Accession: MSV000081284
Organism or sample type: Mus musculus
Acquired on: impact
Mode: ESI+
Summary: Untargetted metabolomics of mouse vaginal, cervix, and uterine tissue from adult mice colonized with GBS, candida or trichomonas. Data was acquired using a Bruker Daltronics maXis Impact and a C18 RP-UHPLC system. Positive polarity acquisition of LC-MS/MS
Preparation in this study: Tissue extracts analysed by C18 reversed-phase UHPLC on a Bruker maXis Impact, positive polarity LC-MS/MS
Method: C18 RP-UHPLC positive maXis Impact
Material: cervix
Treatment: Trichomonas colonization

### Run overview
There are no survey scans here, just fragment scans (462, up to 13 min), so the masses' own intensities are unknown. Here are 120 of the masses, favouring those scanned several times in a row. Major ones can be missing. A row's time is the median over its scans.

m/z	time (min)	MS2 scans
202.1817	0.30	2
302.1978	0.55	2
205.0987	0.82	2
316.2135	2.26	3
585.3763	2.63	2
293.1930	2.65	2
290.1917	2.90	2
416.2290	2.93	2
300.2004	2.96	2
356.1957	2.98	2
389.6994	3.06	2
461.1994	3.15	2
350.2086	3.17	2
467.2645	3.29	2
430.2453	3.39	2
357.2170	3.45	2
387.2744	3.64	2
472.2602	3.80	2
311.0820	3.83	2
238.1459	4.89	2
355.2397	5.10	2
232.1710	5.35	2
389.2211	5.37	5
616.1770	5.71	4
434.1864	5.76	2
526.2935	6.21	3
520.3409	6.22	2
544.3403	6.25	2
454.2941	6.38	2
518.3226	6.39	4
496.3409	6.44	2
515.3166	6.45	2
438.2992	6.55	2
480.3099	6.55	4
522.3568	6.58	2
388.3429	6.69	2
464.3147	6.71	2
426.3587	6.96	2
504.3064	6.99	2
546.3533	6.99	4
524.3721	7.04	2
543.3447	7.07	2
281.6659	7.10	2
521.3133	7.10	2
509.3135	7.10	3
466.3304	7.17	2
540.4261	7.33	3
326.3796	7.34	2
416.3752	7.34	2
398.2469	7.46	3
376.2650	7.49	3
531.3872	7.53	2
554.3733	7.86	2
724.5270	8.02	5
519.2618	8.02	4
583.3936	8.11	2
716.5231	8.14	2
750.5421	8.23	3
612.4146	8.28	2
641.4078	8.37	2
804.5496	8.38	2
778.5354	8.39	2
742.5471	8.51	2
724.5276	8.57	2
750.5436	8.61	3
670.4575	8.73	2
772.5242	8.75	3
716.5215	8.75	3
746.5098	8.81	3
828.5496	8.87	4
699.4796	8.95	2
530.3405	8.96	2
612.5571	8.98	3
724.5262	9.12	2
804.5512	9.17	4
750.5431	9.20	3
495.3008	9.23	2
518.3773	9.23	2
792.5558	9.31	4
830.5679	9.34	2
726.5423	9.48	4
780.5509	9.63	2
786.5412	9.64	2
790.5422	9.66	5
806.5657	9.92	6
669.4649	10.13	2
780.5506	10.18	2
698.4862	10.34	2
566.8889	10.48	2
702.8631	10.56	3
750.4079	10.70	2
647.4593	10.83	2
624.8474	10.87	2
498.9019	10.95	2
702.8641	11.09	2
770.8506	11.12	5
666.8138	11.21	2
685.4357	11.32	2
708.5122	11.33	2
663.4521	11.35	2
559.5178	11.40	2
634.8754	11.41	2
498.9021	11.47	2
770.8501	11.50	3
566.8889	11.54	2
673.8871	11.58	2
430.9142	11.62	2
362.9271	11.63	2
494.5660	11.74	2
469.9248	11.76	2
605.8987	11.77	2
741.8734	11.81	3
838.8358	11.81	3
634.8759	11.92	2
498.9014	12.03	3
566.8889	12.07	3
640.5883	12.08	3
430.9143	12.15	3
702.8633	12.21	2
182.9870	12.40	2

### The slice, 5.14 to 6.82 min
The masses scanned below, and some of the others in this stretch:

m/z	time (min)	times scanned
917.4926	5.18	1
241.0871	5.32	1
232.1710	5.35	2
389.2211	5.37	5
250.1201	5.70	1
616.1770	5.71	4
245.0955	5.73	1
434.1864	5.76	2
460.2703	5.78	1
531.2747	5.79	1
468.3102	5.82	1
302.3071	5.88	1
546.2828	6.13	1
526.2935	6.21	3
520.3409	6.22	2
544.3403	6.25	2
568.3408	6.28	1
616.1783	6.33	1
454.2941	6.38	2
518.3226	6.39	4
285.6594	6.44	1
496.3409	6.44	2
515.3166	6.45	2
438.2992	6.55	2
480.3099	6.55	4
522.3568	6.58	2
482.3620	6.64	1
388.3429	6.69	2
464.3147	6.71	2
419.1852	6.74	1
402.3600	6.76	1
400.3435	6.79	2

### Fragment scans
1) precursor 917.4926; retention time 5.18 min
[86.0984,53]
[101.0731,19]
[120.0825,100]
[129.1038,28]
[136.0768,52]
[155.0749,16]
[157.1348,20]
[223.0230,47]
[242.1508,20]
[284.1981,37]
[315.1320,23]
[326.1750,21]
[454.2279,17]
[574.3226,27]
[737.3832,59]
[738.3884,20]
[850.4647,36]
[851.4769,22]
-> Small ions: 120.0825 C8H10N+. No confident formula. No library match.

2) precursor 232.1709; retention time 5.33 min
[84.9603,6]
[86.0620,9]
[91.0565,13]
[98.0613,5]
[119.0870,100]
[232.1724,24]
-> Fragment formulas: 119.0870 C9H11+, 98.0613 C5H8NO+, 86.0620 C4H8NO+. Ion formula C15H22NO+; adduct and structure open.

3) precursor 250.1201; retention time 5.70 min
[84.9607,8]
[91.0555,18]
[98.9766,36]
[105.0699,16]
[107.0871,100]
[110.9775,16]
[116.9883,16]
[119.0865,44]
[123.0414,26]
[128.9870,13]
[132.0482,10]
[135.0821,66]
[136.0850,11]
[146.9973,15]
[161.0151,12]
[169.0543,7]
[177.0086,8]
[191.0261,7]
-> Small ions: 119.0865 C9H11+, 107.0871 C8H11+, 91.0555 C7H7+. Candidate ion formulas, none certain: C12H16N3O3+ 0.10. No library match.

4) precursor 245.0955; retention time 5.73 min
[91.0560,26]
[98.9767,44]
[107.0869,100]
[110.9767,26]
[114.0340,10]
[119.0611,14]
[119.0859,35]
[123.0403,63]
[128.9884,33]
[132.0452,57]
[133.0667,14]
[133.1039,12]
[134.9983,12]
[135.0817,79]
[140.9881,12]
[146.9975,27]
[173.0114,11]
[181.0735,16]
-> Small ions: 107.0869 C8H11+, 91.0560 C7H7+. No confident formula. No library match.

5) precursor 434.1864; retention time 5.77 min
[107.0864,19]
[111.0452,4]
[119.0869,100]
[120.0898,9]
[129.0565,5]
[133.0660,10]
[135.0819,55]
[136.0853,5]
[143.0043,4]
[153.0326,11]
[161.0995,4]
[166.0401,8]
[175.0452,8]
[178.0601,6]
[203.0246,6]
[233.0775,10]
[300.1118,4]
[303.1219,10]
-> Small ions: 119.0869 C9H11+, 107.0864 C8H11+. No confident formula. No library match.

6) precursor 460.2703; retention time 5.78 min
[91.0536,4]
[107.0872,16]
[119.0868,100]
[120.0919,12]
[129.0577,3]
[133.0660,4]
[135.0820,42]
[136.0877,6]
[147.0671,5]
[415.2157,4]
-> Small ions: 119.0868 C9H11+, 107.0872 C8H11+. No confident formula. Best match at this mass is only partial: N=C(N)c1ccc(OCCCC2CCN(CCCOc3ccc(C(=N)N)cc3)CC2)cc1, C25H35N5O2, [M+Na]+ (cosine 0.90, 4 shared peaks).

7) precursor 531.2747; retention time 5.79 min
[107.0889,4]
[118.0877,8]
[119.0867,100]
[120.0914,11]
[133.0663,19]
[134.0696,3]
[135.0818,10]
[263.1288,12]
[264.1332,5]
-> Small ions: 119.0867 C9H11+, 118.0877 C5H12NO2+. Candidate ion formulas, none certain: C25H43N2O8S+ 0.09. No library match.

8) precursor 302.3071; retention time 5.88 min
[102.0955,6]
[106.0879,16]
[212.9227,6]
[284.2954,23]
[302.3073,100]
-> Ion formula C18H40NO2+; adduct and structure open. A better scan would help confirm this.

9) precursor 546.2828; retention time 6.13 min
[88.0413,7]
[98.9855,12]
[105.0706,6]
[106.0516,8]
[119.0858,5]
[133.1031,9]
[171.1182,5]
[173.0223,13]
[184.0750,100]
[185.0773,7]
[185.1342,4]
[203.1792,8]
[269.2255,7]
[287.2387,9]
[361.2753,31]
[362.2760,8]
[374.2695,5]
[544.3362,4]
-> Fragments: 361.2753 C23H37O3+, 184.0750 C5H15NO4P+, 173.0223 C3H10O6P+. Tentatively the lipid LPS 20:4 (C26H44NO9P, [M+H]+).

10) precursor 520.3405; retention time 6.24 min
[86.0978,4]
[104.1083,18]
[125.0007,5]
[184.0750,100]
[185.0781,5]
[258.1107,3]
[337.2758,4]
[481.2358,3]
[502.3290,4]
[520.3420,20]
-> Peaks explained: 184.0750 C5H15NO4P+, 104.1083 C5H14NO+. Fragments are those of a lysophosphatidylcholine. Mass fits LPC 18:2, C26H50NO7P, as [M+H]+.

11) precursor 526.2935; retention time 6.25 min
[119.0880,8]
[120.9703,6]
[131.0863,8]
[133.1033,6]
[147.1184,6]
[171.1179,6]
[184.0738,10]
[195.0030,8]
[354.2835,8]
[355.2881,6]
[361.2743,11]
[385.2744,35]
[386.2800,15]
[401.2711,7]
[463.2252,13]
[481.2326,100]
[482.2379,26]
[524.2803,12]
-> Ion formula probably C27H45NO7P+. A better scan would help confirm this.

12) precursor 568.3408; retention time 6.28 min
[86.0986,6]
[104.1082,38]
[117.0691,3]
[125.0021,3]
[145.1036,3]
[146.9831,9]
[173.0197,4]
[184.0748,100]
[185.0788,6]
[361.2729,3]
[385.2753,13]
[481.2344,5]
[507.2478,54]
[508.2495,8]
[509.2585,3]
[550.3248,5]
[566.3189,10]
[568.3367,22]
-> Likely the lipid LPC 22:6 (C30H50NO7P, [M+H]+). A better scan would help confirm this.

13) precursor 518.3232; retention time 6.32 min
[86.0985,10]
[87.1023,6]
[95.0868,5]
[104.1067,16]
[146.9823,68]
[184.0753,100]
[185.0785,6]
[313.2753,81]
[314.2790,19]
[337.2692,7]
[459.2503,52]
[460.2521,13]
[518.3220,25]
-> Assigned product ions: 459.2503 C21H41NaO7P+, 313.2753 C19H37O3+, 146.9823 C2H5NaO4P+, 95.0868 C7H11+. Ion formula C24H50NNaO7P+; adduct and structure open.

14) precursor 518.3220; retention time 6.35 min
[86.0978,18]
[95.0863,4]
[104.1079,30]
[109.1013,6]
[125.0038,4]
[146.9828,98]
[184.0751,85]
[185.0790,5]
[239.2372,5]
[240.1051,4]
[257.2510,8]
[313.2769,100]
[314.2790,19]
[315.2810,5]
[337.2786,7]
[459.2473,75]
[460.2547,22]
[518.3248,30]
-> Assigned ions: 313.2769 C19H37O3+, 146.9828 C2H5NaO4P+. C24H50NO7P, [M+Na]+: LPC 16:0 or an isomer (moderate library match). (lysophosphatidylcholine)

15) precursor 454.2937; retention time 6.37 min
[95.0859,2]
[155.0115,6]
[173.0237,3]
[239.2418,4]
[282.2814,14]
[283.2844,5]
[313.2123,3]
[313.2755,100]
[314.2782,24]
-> Lipid: LPE 16:0 (C21H44NO7P, [M+H]+). The spectrum gives chain length, not branching or attachment site.

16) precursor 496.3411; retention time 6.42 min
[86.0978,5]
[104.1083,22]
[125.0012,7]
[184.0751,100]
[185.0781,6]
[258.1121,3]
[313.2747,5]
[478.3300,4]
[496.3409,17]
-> Elutes with scan 14, and the two masses fit one molecule, C24H50NO7P, as [M+Na]+ there and [M+H]+ here. Fragments: 184.0751 C5H15NO4P+, 125.0012 C2H6O4P+, 104.1083 C5H14NO+. lysophosphatidylcholine; LPC 16:0; C24H50NO7P; [M+H]+. The spectrum gives chain length, not branching or attachment site.

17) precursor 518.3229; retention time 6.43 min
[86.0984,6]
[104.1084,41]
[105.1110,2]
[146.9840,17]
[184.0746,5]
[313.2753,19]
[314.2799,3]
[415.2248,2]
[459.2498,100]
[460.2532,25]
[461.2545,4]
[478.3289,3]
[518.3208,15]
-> Comes out with scan 16, and the two masses fit one molecule, C24H50NO7P, as [M+H]+ there and [M+Na]+ here. The ion is then C24H50NNaO7P+.

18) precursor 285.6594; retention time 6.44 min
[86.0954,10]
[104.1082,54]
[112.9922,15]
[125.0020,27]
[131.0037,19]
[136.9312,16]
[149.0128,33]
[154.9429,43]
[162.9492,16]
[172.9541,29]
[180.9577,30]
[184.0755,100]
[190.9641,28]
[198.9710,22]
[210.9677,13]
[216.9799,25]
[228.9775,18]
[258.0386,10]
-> Reads as inorganic or metal-containing ion. A better scan would help confirm this.

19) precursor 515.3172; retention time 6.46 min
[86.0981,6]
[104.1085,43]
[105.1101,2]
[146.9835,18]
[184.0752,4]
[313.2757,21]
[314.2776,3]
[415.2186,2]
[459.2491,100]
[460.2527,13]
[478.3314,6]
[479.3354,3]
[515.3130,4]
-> Small ions: 104.1085 C5H14NO+, 86.0981 C5H12N+. No confident formula. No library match.

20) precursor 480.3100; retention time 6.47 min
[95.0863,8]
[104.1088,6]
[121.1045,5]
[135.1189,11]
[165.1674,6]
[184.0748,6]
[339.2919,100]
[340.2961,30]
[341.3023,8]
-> Peaks explained: 339.2919 C21H39O3+, 135.1189 C10H15+, 104.1088 C5H14NO+, 95.0863 C7H11+. Ion formula C23H47NO7P+; adduct and structure open.

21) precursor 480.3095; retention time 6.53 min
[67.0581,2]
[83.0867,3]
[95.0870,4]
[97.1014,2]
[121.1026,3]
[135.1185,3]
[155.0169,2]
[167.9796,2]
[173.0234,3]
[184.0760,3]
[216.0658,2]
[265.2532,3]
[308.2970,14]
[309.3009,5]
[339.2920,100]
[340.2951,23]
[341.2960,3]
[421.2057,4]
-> Fragment formulas: 339.2920 C21H39O3+, 308.2970 C20H38NO+. Lipid: LPE 18:1 (C23H46NO7P, [M+H]+). The chain is known only by its carbons and double bonds.

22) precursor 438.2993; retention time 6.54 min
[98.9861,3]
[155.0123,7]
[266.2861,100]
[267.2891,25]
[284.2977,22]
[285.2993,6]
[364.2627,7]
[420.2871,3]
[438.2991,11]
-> Peaks explained: 364.2627 C18H39NO4P+, 284.2977 C18H38NO+, 266.2861 C18H36N+, 155.0123 C3H8O5P+, 98.9861 H4O4P+. LPE O-16:1, C21H44NO6P, [M+H]+ (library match). Double-bond position and branching are not determined. (ether lysophosphatidylethanolamine)

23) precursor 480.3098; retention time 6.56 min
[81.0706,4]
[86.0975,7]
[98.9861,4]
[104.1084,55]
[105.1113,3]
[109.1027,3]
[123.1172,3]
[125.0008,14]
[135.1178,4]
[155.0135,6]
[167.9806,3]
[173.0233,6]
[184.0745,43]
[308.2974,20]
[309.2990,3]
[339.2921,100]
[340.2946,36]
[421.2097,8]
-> Assigned product ions: 339.2921 C21H39O3+, 308.2974 C20H38NO+, 184.0745 C5H15NO4P+, 125.0008 C2H6O4P+, 104.1084 C5H14NO+, 86.0975 C5H12N+. Ion formula C23H47NO7P+; adduct and structure open. Class: Glycerophospholipids.

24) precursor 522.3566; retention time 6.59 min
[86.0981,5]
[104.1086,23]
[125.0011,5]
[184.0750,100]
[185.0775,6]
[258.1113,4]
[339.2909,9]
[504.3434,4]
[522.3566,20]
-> Fragment formulas: 339.2909 C21H39O3+, 184.0750 C5H15NO4P+, 104.1086 C5H14NO+. Lipid: LPC 18:1 (C26H52NO7P, [M+H]+).

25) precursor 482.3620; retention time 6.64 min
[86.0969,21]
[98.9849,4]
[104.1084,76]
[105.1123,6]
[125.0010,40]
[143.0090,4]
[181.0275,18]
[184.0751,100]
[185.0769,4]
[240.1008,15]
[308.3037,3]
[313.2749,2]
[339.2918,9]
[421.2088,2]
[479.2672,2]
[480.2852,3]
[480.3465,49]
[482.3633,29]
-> Likely the lipid LPC O-16:0 (C24H52NO6P, [M+H]+).

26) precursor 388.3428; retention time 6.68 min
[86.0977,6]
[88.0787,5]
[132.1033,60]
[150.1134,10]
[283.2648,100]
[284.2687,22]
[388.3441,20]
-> Assigned ions: 283.2648 C18H35O2+, 132.1033 C6H14NO2+. Likely 2-[bis(2-hydroxyethyl)amino]ethyl hexadecanoate, CCCCCCCCCCCCCCCC(=O)OCCN(CCO)CCO or a close isomer (C22H45NO4, [M+H]+). Class: Fatty Acyls.

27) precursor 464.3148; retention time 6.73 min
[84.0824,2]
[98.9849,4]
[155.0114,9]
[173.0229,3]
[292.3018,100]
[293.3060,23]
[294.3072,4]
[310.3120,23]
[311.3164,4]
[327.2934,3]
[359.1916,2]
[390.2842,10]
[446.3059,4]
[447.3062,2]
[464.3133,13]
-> Fragment formulas: 310.3120 C20H40NO+, 292.3018 C20H38N+, 155.0114 C3H8O5P+. [M+H]+ of LPE O-18:2, C23H46NO6P; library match, given at the level the spectrum supports. Double-bond position and branching are not determined.

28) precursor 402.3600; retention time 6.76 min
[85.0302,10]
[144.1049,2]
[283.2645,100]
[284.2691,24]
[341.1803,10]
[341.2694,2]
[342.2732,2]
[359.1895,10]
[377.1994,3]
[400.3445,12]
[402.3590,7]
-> Tentatively 2-hexadecanoyloxyethyl-bis(2-hydroxyethyl)-methylazanium, CCCCCCCCCCCCCCCC(=O)OCC[N+](C)(CCO)CCO or a related isomer (C23H48NO4, [M]+). A better scan would help confirm this.

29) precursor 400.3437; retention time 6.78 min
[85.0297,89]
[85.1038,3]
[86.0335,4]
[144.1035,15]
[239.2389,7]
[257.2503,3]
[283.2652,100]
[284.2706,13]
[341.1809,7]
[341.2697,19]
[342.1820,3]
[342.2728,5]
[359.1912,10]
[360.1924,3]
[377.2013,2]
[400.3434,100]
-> Fragment formulas: 283.2652 C18H35O2+, 85.0297 C4H5O2+. [M+H]+ of CAR 16:0, C23H45NO4 (rule-based lipid annotation).

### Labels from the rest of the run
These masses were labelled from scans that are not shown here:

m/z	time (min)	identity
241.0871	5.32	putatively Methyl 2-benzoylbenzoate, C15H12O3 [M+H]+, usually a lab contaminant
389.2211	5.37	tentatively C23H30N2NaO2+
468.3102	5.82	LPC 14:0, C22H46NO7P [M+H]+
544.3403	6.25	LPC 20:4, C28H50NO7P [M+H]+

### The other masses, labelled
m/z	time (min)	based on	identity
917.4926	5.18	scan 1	unknown
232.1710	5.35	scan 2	C15H22NO+
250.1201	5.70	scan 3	unknown
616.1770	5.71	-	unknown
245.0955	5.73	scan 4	unknown
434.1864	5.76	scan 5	unknown
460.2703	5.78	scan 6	unknown
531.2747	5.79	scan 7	unknown
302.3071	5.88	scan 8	probably C18H40NO2+
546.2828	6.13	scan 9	tentatively LPS 20:4, C26H44NO9P [M+H]+
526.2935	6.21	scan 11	tentatively C27H45NO7P+
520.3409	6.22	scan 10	LPC 18:2, C26H50NO7P [M+H]+
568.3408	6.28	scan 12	likely LPC 22:6, C30H50NO7P [M+H]+
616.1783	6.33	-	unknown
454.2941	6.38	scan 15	LPE 16:0, C21H44NO7P [M+H]+
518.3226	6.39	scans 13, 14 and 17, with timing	probably [M+Na]+ of the molecule that gives 496.3409 (LPC 16:0)
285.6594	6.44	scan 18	probably an inorganic or metal-containing ion
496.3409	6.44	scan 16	LPC 16:0, C24H50NO7P [M+H]+
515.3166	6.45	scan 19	unknown
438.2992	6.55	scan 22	putatively LPE O-16:1, C21H44NO6P [M+H]+
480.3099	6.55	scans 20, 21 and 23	LPE 18:1, C23H46NO7P [M+H]+
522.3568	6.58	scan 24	LPC 18:1, C26H52NO7P [M+H]+
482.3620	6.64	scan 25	likely LPC O-16:0, C24H52NO6P [M+H]+
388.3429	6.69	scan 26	likely 2-[bis(2-hydroxyethyl)amino]ethyl hexadecanoate or an isomer, C22H45NO4 [M+H]+, usually a lab contaminant
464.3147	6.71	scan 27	putatively LPE O-18:2, C23H46NO6P [M+H]+
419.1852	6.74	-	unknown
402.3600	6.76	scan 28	tentatively 2-hexadecanoyloxyethyl-bis(2-hydroxyethyl)-methylazanium or an isomer, C23H48NO4 [M]+, usually a lab contaminant
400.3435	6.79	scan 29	CAR 16:0, C23H45NO4 [M+H]+

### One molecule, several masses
- At 6.44 min, 2 masses probably come from one molecule, LPC 16:0 (C24H50NO7P): 496.3409 [M+H]+ and 518.3226 [M+Na]+.